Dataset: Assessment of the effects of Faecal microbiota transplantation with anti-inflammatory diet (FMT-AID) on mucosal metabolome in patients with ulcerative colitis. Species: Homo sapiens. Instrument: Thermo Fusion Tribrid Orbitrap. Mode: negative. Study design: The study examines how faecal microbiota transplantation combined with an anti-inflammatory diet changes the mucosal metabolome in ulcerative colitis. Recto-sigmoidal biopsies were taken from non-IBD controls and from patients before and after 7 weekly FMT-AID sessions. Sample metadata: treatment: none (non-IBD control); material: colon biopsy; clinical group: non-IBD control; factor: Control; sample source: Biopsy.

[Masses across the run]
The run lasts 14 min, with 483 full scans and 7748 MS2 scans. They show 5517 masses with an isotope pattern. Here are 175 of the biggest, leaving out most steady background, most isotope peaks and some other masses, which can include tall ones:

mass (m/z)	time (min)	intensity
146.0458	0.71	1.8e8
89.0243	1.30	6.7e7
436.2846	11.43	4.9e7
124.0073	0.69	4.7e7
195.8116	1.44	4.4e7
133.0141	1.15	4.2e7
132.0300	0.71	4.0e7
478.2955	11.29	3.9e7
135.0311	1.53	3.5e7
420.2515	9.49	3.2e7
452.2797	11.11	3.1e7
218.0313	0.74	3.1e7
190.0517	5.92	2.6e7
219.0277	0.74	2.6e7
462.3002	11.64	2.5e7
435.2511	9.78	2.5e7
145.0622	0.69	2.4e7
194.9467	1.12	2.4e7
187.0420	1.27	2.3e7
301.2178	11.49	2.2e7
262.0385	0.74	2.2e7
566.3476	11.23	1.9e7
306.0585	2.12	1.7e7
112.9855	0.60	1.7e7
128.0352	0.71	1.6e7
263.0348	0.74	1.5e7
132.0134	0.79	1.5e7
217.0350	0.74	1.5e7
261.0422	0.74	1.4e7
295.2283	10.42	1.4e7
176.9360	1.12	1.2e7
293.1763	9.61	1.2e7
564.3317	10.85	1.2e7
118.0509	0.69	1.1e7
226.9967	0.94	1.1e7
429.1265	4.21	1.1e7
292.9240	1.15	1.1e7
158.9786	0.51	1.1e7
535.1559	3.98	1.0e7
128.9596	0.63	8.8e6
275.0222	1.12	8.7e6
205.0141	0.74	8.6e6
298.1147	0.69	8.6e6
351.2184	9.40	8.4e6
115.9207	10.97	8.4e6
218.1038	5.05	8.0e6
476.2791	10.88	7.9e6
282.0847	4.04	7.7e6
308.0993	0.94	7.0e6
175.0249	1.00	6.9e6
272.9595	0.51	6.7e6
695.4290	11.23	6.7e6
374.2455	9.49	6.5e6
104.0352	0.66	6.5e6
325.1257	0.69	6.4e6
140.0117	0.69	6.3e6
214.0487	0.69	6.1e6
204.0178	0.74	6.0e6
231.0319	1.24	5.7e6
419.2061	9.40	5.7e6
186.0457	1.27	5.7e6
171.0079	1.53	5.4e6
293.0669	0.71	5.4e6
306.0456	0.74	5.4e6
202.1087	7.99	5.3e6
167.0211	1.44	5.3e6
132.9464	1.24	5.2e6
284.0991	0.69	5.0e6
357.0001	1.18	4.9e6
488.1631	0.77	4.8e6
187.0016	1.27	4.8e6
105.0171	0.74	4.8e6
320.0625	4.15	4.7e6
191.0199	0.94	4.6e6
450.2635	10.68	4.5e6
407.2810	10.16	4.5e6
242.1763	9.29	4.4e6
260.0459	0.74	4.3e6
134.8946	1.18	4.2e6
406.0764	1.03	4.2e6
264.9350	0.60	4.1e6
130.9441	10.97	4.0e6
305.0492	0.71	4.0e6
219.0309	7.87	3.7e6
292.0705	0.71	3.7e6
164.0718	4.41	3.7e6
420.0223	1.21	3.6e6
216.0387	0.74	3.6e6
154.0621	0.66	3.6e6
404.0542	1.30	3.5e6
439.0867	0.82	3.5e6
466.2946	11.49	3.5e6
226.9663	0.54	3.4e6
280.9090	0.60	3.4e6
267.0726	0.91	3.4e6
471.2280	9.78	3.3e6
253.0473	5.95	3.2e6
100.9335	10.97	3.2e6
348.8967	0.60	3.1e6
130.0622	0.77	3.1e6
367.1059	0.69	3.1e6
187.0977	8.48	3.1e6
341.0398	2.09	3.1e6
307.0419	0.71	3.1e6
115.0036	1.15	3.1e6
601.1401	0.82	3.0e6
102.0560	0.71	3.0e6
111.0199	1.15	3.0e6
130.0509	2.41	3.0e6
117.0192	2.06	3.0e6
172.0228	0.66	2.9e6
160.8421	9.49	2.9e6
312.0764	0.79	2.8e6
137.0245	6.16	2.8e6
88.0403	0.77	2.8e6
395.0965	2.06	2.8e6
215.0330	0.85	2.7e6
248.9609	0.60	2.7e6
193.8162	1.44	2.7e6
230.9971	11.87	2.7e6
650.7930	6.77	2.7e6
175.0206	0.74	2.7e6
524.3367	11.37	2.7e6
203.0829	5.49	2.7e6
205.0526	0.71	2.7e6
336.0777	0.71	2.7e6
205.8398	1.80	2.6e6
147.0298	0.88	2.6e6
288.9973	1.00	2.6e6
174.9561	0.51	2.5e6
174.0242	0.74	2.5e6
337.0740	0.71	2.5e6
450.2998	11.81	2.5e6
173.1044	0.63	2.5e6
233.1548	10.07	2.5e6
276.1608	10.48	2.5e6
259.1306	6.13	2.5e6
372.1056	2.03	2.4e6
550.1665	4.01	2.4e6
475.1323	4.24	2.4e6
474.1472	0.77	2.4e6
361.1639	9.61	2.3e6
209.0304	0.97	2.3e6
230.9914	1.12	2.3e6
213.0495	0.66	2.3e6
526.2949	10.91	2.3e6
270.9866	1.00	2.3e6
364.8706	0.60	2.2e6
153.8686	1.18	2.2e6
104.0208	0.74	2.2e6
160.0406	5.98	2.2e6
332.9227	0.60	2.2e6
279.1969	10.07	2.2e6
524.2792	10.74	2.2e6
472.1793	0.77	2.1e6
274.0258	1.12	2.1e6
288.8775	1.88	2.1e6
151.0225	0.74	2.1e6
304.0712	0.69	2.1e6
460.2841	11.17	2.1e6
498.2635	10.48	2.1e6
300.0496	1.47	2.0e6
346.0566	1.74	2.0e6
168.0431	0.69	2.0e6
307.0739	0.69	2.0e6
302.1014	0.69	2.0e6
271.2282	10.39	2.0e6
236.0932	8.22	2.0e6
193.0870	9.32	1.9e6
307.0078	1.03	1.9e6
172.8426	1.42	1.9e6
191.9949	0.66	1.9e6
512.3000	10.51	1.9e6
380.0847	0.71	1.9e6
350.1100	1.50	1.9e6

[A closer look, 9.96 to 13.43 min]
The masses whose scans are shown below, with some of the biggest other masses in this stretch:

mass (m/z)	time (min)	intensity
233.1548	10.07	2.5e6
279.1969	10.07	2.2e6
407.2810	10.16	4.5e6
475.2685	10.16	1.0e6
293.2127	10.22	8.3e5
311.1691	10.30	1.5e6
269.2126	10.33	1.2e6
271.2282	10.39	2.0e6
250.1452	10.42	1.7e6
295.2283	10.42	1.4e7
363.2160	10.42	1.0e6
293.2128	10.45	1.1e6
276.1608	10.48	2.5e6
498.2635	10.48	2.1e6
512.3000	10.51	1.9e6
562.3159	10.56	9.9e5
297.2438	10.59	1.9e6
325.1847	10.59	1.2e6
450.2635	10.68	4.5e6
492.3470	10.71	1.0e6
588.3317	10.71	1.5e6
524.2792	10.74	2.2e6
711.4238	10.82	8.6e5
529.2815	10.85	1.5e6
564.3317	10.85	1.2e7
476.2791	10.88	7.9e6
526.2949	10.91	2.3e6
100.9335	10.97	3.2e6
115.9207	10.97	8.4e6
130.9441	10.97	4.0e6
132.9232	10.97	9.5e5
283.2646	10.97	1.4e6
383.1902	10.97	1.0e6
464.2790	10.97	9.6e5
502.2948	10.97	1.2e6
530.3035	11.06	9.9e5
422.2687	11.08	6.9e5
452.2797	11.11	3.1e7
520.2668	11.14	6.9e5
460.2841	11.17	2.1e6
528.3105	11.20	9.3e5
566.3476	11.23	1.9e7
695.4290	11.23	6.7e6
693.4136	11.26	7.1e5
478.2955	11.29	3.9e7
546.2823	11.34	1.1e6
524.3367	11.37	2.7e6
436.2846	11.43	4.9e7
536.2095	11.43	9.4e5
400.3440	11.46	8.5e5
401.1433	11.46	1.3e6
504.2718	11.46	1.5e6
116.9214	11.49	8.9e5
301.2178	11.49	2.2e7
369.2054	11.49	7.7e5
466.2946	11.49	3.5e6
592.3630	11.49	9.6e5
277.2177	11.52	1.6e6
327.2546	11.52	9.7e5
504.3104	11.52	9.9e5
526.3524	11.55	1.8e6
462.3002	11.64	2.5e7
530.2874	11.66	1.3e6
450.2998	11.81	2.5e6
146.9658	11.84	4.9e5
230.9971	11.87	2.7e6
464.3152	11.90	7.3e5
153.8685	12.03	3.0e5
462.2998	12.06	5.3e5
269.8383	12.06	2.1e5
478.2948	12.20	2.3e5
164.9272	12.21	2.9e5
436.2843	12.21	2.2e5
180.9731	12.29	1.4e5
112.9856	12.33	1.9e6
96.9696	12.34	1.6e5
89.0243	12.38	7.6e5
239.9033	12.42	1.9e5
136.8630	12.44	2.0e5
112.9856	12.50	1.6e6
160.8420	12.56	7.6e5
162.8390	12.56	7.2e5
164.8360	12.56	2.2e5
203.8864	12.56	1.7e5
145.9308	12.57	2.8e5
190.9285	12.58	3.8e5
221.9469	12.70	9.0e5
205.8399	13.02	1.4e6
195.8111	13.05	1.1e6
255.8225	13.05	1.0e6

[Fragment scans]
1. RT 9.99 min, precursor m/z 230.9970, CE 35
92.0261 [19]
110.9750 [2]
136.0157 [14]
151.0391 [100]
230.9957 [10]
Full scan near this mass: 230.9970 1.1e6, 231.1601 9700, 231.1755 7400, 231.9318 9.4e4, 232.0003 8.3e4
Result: Ion C8H7O6S-, likely [M-H]- of C8H8O6S; structure open. Estimated probability 1.00.
Possible structures for C8H8O6S [M-H]- (probability):
  methyl-4-hydroxybenzoate O-sulfate, COC(=O)c1ccc(OS(=O)(=O)O)cc1: 0.49
  Vanillin-4-sulfate, COc1cc(C=O)ccc1OS(=O)(=O)O: 0.04
  COC(=O)c1cccc(OS(=O)(=O)O)c1 (in silico): 0.03
  none of these: 0.44
Assigned peaks:
  92.0261 = C6H4O-•
  136.0157 = C7H4O3-•
  151.0391 = C8H7O3- (SO3 lost)
  230.9957 = C8H7O6S- (precursor)

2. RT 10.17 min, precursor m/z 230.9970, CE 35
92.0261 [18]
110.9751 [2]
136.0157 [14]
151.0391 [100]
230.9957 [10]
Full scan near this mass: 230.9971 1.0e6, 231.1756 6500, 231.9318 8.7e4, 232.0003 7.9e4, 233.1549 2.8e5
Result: Ion C8H7O6S-, likely [M-H]- of C8H8O6S; structure open. Estimated probability 1.00.
Possible structures for C8H8O6S [M-H]- (probability):
  methyl-4-hydroxybenzoate O-sulfate, COC(=O)c1ccc(OS(=O)(=O)O)cc1: 0.49
  Vanillin-4-sulfate, COc1cc(C=O)ccc1OS(=O)(=O)O: 0.04
  COC(=O)c1cccc(OS(=O)(=O)O)c1 (in silico): 0.03
  none of these: 0.44
Assigned peaks:
  92.0261 = C6H4O-•
  136.0157 = C7H4O3-•
  151.0391 = C8H7O3- (SO3 lost)
  230.9957 = C8H7O6S- (precursor)

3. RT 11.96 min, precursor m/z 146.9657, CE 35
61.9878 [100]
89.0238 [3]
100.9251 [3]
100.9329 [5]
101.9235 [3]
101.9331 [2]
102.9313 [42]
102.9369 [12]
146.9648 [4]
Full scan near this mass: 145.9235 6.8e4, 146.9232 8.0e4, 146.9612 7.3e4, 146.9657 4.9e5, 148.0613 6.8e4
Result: Reads as inorganic or metal-containing ion. A better scan would help confirm this. Estimated probability 0.78.

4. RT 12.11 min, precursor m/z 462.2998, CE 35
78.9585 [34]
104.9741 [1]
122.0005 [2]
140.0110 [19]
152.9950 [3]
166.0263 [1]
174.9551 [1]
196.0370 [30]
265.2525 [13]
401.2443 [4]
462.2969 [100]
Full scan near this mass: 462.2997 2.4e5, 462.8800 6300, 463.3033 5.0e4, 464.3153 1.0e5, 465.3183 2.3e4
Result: Composition C23H45NO6P-; not identified further. Estimated probability 1.00. Class: Glycerophospholipids.
Assigned peaks:
  78.9585 = O3P-
  122.0005 = C2H5NO3P-
  140.0110 = C2H7NO4P-
  152.9950 = C3H6O5P-
  196.0370 = C5H11NO5P-
  265.2525 = C18H33O-
  401.2443 = C21H38O5P- (C2H7NO lost)
  462.2969 = C23H45NO6P- (precursor)

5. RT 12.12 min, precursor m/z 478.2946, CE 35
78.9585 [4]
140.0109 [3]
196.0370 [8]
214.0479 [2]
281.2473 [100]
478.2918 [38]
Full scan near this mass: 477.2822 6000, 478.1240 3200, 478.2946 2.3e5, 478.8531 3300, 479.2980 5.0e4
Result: [M-H]- of LPE 18:1, C23H46NO7P (rule-based lipid annotation). Double-bond position and branching are not determined.
Assigned peaks:
  78.9585 = O3P-
  196.0370 = C5H11NO5P-
  281.2473 = C18H33O2-
  478.2918 = C23H45NO7P- (precursor)

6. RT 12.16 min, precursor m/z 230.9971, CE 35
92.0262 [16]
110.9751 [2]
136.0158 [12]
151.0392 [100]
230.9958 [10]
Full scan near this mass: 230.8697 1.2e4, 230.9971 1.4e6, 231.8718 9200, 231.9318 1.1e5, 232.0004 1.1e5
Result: Ion C8H7O6S-, likely [M-H]- of C8H8O6S; structure open. Estimated probability 1.00.
Possible structures for C8H8O6S [M-H]- (probability):
  methyl-4-hydroxybenzoate O-sulfate, COC(=O)c1ccc(OS(=O)(=O)O)cc1: 0.49
  Vanillin-4-sulfate, COc1cc(C=O)ccc1OS(=O)(=O)O: 0.04
  COC(=O)c1cccc(OS(=O)(=O)O)c1 (in silico): 0.03
  none of these: 0.44
Assigned peaks:
  92.0262 = C6H4O-•
  136.0158 = C7H4O3-•
  151.0392 = C8H7O3- (SO3 lost)
  230.9958 = C8H7O6S- (precursor)

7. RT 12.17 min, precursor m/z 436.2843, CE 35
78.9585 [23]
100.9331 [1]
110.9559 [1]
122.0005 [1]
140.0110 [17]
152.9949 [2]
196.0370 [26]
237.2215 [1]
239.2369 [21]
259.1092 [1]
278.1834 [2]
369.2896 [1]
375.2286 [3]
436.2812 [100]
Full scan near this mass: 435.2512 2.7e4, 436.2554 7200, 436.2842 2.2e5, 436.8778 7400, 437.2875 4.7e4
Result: Composition C21H43NO6P-; not identified further. Estimated probability 1.00.
Assigned peaks:
  78.9585 = O3P-
  122.0005 = C2H5NO3P-
  140.0110 = C2H7NO4P-
  152.9949 = C3H6O5P-
  196.0370 = C5H11NO5P-
  237.2215 = C16H29O-
  239.2369 = C16H31O-
  375.2286 = C19H36O5P- (C2H7NO lost)
  436.2812 = C21H43NO6P- (precursor)

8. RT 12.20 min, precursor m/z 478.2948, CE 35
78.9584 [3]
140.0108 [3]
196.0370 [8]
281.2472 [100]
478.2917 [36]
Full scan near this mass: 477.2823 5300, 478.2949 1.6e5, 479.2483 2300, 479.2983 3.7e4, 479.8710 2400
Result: Lipid: LPE 18:1 (C23H46NO7P, [M-H]-). The chain is known only by its carbons and double bonds.
Assigned peaks:
  196.0370 = C5H11NO5P-
  281.2472 = C18H33O2-
  478.2917 = C23H45NO7P- (precursor)

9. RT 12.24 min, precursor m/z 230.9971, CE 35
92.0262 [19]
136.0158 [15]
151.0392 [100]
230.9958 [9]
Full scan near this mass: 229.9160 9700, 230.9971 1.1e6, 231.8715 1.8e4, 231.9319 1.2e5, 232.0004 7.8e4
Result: Ion C8H7O6S-, likely [M-H]- of C8H8O6S; structure open. Estimated probability 1.00.
Possible structures for C8H8O6S [M-H]- (probability):
  methyl-4-hydroxybenzoate O-sulfate, COC(=O)c1ccc(OS(=O)(=O)O)cc1: 0.49
  Vanillin-4-sulfate, COc1cc(C=O)ccc1OS(=O)(=O)O: 0.04
  COC(=O)c1cccc(OS(=O)(=O)O)c1 (in silico): 0.03
  none of these: 0.44
Assigned peaks:
  92.0262 = C6H4O-•
  136.0158 = C7H4O3-•
  151.0392 = C8H7O3- (SO3 lost)
  230.9958 = C8H7O6S- (precursor)

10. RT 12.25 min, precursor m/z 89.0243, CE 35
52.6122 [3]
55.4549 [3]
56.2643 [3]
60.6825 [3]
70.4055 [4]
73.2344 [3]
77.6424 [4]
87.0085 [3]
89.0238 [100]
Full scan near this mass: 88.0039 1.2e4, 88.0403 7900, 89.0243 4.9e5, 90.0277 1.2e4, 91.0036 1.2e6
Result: Composition C3H5O3-; not identified further. A better scan would help confirm this.

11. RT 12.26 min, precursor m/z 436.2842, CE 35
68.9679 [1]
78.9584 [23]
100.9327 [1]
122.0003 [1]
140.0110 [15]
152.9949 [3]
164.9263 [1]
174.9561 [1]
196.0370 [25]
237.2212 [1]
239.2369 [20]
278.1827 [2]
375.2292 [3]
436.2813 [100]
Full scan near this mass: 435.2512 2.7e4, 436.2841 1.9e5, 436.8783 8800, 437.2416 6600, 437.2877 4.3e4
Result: Composition C21H43NO6P-; not identified further. Estimated probability 1.00. Class: Glycerophospholipids.
Assigned peaks:
  78.9584 = O3P-
  122.0003 = C2H5NO3P-
  140.0110 = C2H7NO4P-
  152.9949 = C3H6O5P-
  196.0370 = C5H11NO5P-
  237.2212 = C16H29O-
  239.2369 = C16H31O-
  375.2292 = C19H36O5P- (C2H7NO lost)
  436.2813 = C21H43NO6P- (precursor)

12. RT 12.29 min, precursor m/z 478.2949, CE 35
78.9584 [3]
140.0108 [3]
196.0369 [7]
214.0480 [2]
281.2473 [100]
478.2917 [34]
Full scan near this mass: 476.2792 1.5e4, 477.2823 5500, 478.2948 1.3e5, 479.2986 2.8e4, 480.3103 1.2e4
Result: Lipid: LPE 18:1 (C23H46NO7P, [M-H]-).
Assigned peaks:
  196.0369 = C5H11NO5P-
  281.2473 = C18H33O2-
  478.2917 = C23H45NO7P- (precursor)

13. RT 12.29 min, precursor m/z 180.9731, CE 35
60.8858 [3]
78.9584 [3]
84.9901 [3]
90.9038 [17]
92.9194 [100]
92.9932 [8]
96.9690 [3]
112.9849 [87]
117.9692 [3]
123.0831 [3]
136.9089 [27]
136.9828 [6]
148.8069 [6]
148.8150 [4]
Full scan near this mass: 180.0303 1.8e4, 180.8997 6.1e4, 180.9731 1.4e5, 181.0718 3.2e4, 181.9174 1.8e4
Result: Composition C3HF3NaO4-; not identified further. This ion alone may not settle the call. Much of the strong signal is not assigned to this ion.

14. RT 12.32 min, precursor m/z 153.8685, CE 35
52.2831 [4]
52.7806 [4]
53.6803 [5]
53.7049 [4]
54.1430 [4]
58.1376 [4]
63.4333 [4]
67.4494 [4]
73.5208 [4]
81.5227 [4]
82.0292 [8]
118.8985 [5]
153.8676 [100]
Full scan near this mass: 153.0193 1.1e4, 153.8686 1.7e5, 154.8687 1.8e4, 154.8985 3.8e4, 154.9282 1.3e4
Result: Reads as inorganic or metal-containing ion. A better scan would help confirm this. Estimated probability 0.78.

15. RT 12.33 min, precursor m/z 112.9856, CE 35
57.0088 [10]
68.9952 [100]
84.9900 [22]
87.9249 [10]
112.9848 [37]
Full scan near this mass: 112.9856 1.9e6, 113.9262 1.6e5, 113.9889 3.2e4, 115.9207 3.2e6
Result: Ion C2F3O2-, likely [M-H]- of C2HF3O2; structure open. Estimated probability 0.98.
Possible structures for C2HF3O2 [M-H]- (probability):
  Trifluoroacetic acid, O=C(O)C(F)(F)F: 0.41
  2,2-difluoro-2-hydroxyacetyl fluoride, O=C(F)C(O)(F)F: 0.26
  none of these: 0.33
Assigned peaks:
  68.9952 = CF3- (CO2 lost)
  84.9900 = CF3O- (CO lost)
  112.9848 = C2F3O2- (precursor)

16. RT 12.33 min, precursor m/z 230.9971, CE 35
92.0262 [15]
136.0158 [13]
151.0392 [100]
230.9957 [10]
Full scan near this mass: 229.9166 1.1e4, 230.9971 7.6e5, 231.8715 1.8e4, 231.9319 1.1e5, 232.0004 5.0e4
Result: Ion C8H7O6S-, likely [M-H]- of C8H8O6S; structure open. Estimated probability 1.00.
Possible structures for C8H8O6S [M-H]- (probability):
  methyl-4-hydroxybenzoate O-sulfate, COC(=O)c1ccc(OS(=O)(=O)O)cc1: 0.49
  Vanillin-4-sulfate, COc1cc(C=O)ccc1OS(=O)(=O)O: 0.04
  COC(=O)c1cccc(OS(=O)(=O)O)c1 (in silico): 0.03
  none of these: 0.44
Assigned peaks:
  92.0262 = C6H4O-•
  136.0158 = C7H4O3-•
  151.0392 = C8H7O3- (SO3 lost)
  230.9957 = C8H7O6S- (precursor)

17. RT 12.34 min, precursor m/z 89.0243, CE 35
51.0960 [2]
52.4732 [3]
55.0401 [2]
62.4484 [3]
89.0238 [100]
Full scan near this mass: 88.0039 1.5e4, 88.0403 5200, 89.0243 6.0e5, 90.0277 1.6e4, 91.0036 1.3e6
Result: Composition C3H5O3-; not identified further. A better scan would help confirm this.

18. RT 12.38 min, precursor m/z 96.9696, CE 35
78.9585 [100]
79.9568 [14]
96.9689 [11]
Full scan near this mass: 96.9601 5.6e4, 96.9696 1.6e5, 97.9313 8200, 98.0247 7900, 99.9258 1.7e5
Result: Composition H2O4P-; not identified further. Possibly formed in the source. Estimated probability 0.91.
Assigned peaks:
  78.9585 = O3P- (H2O lost)
  96.9689 = H2O4P- (precursor)

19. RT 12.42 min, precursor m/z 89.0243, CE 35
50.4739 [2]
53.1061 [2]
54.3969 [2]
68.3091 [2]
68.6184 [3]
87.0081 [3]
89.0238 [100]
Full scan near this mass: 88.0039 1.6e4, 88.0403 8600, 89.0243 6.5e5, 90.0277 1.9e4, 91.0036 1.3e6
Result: Composition C3H5O3-; not identified further. A better scan would help confirm this.

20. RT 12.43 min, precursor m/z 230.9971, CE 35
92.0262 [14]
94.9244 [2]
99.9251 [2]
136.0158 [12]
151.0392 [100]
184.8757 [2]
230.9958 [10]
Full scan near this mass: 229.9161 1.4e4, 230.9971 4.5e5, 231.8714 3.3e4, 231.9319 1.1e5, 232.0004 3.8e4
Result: Ion C8H7O6S-, likely [M-H]- of C8H8O6S; structure open. Estimated probability 1.00.
Possible structures for C8H8O6S [M-H]- (probability):
  methyl-4-hydroxybenzoate O-sulfate, COC(=O)c1ccc(OS(=O)(=O)O)cc1: 0.49
  Vanillin-4-sulfate, COc1cc(C=O)ccc1OS(=O)(=O)O: 0.04
  COC(=O)c1cccc(OS(=O)(=O)O)c1 (in silico): 0.03
  none of these: 0.44
Assigned peaks:
  92.0262 = C6H4O-•
  136.0158 = C7H4O3-•
  151.0392 = C8H7O3- (SO3 lost)
  230.9958 = C8H7O6S- (precursor)

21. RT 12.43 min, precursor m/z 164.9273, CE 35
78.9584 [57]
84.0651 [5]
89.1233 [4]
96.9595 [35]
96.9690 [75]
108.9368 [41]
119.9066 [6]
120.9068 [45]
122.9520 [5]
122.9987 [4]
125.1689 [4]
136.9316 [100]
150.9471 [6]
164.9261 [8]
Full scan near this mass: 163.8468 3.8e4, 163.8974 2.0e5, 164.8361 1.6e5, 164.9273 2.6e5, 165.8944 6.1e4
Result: Reads as inorganic or metal-containing ion. Estimated probability 0.80.

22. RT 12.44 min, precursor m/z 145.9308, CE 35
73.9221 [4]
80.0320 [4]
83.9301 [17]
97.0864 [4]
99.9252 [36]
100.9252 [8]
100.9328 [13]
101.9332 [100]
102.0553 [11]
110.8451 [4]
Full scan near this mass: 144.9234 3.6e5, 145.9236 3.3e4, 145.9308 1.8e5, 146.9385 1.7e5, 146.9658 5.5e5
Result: Reads as inorganic or metal-containing ion. Estimated probability 0.80.

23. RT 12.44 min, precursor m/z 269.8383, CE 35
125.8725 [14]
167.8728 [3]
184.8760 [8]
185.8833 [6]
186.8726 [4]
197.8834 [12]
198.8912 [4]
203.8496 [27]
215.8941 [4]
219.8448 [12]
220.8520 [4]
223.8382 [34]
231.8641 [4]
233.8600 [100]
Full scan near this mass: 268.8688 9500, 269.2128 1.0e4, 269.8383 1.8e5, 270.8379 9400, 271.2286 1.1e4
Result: Reads as inorganic or metal-containing ion. Estimated probability 0.80.

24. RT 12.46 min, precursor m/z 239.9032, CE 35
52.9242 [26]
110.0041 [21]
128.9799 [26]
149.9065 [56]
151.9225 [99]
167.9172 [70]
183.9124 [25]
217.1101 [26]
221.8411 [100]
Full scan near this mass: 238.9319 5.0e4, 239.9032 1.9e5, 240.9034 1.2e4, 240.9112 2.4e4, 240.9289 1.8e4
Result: Reads as inorganic or metal-containing ion. Estimated probability 0.80.

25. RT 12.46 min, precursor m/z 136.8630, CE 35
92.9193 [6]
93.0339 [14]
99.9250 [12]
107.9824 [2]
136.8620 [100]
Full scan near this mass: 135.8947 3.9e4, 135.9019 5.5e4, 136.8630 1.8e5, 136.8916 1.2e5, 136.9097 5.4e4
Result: Reads as inorganic or metal-containing ion. A better scan would help confirm this. Estimated probability 0.78. The spectrum may be mixed.

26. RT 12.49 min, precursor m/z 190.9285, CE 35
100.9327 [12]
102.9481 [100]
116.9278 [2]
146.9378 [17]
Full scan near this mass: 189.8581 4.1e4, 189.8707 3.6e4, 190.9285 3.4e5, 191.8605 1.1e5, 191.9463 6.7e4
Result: Reads as inorganic or metal-containing ion. Estimated probability 0.80.

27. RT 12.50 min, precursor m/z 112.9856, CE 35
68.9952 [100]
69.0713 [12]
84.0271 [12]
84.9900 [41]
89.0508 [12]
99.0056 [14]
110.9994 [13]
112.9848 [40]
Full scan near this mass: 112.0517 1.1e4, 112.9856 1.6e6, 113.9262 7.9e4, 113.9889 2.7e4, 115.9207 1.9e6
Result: Ion C2F3O2-, likely [M-H]- of C2HF3O2; structure open. A better scan would help confirm this. Estimated probability 0.91.
Possible structures for C2HF3O2 [M-H]- (probability):
  Trifluoroacetic acid, O=C(O)C(F)(F)F: 0.38
  2,2-difluoro-2-hydroxyacetyl fluoride, O=C(F)C(O)(F)F: 0.16
  none of these: 0.46
Assigned peaks:
  68.9952 = CF3- (CO2 lost)
  84.9900 = CF3O- (CO lost)
  112.9848 = C2F3O2- (precursor)

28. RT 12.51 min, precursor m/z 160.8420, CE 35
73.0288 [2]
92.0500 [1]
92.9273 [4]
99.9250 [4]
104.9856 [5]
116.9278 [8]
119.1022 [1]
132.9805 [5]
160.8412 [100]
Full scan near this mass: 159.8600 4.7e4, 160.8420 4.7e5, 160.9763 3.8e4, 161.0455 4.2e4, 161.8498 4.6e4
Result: Reads as inorganic or metal-containing ion. Estimated probability 0.80.

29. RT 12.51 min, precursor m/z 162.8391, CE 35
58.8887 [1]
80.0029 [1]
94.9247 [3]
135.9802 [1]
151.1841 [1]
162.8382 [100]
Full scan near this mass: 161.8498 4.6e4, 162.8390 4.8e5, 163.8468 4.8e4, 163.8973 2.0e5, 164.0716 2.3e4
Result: Reads as inorganic or metal-containing ion. Estimated probability 0.65.

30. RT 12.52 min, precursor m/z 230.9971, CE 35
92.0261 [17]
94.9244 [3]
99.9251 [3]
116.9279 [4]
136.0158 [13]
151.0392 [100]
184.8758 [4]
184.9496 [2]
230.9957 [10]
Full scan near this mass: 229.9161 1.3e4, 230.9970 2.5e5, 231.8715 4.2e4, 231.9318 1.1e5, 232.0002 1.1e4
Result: Ion C8H7O6S-, likely [M-H]- of C8H8O6S; structure open. Estimated probability 0.99.
Possible structures for C8H8O6S [M-H]- (probability):
  methyl-4-hydroxybenzoate O-sulfate, COC(=O)c1ccc(OS(=O)(=O)O)cc1: 0.49
  Vanillin-4-sulfate, COc1cc(C=O)ccc1OS(=O)(=O)O: 0.04
  COC(=O)c1cccc(OS(=O)(=O)O)c1 (in silico): 0.03
  none of these: 0.44
Assigned peaks:
  92.0261 = C6H4O-•
  136.0158 = C7H4O3-•
  151.0392 = C8H7O3- (SO3 lost)
  230.9957 = C8H7O6S- (precursor)

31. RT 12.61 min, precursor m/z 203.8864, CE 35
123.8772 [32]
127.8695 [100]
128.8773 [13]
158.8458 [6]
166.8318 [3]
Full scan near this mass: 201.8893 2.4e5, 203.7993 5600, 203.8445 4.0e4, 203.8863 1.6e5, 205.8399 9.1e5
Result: Reads as inorganic or metal-containing ion. Estimated probability 0.80.

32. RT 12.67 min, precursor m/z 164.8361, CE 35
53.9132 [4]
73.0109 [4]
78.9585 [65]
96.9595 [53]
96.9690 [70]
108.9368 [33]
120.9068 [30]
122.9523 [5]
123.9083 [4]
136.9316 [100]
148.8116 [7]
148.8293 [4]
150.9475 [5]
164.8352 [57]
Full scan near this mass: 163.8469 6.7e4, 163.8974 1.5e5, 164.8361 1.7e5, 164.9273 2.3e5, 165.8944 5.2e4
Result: Reads as inorganic or metal-containing ion. Estimated probability 0.80. The spectrum may be mixed.

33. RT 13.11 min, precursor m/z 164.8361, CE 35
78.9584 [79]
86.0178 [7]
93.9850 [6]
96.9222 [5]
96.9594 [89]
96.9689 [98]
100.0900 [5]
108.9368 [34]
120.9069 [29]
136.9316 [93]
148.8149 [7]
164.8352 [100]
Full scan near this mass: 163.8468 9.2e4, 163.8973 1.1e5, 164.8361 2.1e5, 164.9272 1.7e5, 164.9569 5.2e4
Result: Reads as inorganic or metal-containing ion. Estimated probability 0.80. The spectrum may be mixed.

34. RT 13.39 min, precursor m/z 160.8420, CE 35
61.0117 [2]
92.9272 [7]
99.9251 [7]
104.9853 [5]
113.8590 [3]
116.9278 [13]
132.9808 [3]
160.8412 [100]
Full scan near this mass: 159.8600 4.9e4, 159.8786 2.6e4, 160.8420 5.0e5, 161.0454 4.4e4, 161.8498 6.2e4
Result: Reads as inorganic or metal-containing ion. Estimated probability 0.80.

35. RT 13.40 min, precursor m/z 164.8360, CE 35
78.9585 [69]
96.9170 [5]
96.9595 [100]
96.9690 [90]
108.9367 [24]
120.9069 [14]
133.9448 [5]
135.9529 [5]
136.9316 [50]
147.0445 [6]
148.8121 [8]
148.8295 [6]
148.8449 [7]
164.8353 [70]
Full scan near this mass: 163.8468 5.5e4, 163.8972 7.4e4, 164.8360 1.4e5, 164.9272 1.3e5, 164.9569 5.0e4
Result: Reads as inorganic or metal-containing ion. Estimated probability 0.80. The spectrum may be mixed.

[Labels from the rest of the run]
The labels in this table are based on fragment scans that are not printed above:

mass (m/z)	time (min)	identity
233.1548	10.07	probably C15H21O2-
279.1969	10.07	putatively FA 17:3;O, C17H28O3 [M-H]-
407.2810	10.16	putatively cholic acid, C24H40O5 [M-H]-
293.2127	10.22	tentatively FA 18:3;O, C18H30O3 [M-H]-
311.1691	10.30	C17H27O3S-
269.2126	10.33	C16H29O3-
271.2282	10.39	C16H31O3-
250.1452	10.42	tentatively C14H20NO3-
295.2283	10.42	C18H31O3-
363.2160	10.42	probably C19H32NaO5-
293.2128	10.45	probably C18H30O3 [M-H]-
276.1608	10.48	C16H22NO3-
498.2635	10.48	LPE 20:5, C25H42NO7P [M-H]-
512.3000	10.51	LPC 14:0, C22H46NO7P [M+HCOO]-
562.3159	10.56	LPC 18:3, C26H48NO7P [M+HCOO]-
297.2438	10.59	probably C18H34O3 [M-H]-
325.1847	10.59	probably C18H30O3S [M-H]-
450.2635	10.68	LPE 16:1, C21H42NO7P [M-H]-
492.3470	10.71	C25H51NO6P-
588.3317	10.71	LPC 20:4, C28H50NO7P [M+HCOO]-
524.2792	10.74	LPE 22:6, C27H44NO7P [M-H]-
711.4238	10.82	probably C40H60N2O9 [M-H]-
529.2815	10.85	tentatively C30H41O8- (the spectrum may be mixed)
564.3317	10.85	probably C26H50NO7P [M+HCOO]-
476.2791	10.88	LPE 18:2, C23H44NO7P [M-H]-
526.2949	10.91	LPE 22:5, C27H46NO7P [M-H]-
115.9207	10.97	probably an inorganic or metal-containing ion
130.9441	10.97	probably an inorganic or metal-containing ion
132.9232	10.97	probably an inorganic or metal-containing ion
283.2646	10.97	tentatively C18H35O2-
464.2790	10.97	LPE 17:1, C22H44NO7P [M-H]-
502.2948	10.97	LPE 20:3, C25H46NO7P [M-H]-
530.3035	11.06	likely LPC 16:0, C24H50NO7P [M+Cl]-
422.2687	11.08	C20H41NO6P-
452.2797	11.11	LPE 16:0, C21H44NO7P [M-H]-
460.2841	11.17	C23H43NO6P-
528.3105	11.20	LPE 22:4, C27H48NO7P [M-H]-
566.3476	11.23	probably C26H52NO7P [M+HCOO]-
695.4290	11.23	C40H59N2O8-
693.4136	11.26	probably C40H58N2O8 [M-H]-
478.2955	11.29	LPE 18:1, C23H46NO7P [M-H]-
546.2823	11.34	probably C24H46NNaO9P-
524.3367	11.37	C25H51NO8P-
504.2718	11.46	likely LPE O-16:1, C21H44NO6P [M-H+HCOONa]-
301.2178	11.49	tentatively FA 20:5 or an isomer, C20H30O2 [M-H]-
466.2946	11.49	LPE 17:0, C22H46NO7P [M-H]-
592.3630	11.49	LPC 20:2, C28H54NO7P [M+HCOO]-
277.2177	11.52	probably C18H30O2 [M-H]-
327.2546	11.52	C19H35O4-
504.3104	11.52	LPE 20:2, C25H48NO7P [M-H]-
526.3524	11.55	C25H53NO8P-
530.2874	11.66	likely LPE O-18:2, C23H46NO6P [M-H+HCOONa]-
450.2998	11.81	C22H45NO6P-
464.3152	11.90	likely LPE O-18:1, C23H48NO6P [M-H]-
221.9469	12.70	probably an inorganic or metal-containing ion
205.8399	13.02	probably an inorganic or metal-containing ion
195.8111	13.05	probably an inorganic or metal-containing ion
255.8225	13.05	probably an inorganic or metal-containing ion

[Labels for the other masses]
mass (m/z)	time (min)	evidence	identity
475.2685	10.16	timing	probably [M-H+HCOONa]- of the molecule that gives 407.2810 (putatively cholic acid)
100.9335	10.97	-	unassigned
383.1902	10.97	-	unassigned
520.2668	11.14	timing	probably [M-H+HCOONa]- of the molecule that gives 452.2797 (LPE 16:0)
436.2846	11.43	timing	probably [M-H]- of the molecule that gives 504.2718 (likely LPE O-16:1)
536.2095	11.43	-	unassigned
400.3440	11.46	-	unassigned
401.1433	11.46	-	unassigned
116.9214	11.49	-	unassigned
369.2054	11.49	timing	probably [M-H+HCOONa]- of the molecule that gives 301.2178 (tentatively FA 20:5 or an isomer)
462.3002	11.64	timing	probably [M-H]- of the molecule that gives 530.2874 (likely LPE O-18:2)
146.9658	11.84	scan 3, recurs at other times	probably an inorganic or metal-containing ion (perhaps background, or a peak's tail)
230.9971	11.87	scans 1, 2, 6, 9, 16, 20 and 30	probably C8H8O6S [M-H]-
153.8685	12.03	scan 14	probably an inorganic or metal-containing ion
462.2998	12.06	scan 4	C23H45NO6P-
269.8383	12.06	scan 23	probably an inorganic or metal-containing ion
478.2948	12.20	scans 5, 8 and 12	LPE 18:1, C23H46NO7P [M-H]-
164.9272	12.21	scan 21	probably an inorganic or metal-containing ion
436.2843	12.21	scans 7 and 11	C21H43NO6P-
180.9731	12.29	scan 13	probably C3HF3NaO4- (the spectrum may be mixed)
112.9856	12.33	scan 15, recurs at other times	probably C2HF3O2 [M-H]- (perhaps background, or a peak's tail)
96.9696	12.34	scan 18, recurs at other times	probably H2O4P- (perhaps background, or a peak's tail)
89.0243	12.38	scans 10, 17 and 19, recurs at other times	probably C3H5O3- (perhaps background, or a peak's tail)
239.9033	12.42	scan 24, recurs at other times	probably an inorganic or metal-containing ion (perhaps background, or a peak's tail)
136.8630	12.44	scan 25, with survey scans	probably an isotope peak of 134.8653
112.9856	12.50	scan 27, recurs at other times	probably C2HF3O2 [M-H]- (perhaps background, or a peak's tail)
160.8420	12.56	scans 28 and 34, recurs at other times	probably an inorganic or metal-containing ion (perhaps background, or a peak's tail)
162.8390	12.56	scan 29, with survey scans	probably an isotope peak of 160.8420
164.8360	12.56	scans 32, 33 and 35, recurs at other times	probably an inorganic or metal-containing ion (perhaps background, or a peak's tail)
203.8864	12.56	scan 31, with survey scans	probably an isotope peak of 201.8893
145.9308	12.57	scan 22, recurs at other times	probably an inorganic or metal-containing ion (perhaps background, or a peak's tail)
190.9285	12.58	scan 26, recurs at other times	probably an inorganic or metal-containing ion (perhaps background, or a peak's tail)

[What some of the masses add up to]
- At 10.16 min, 2 masses probably come from one molecule, putatively cholic acid (C24H40O5): 407.2810 [M-H]- and 475.2685 [M-H+HCOONa]-.
- At 11.11 min, 2 masses probably come from one molecule, LPE 16:0 (C21H44NO7P): 452.2797 [M-H]- and 520.2668 [M-H+HCOONa]-.
- At 11.46 min, 2 masses probably come from one molecule, likely LPE O-16:1 (C21H44NO6P): 504.2718 [M-H+HCOONa]- and 436.2846 [M-H]-.
- At 11.49 min, 2 masses probably come from one molecule, tentatively FA 20:5 or an isomer (C20H30O2): 301.2178 [M-H]- and 369.2054 [M-H+HCOONa]-.
- At 11.66 min, 2 masses probably come from one molecule, likely LPE O-18:2 (C23H46NO6P): 530.2874 [M-H+HCOONa]- and 462.3002 [M-H]-.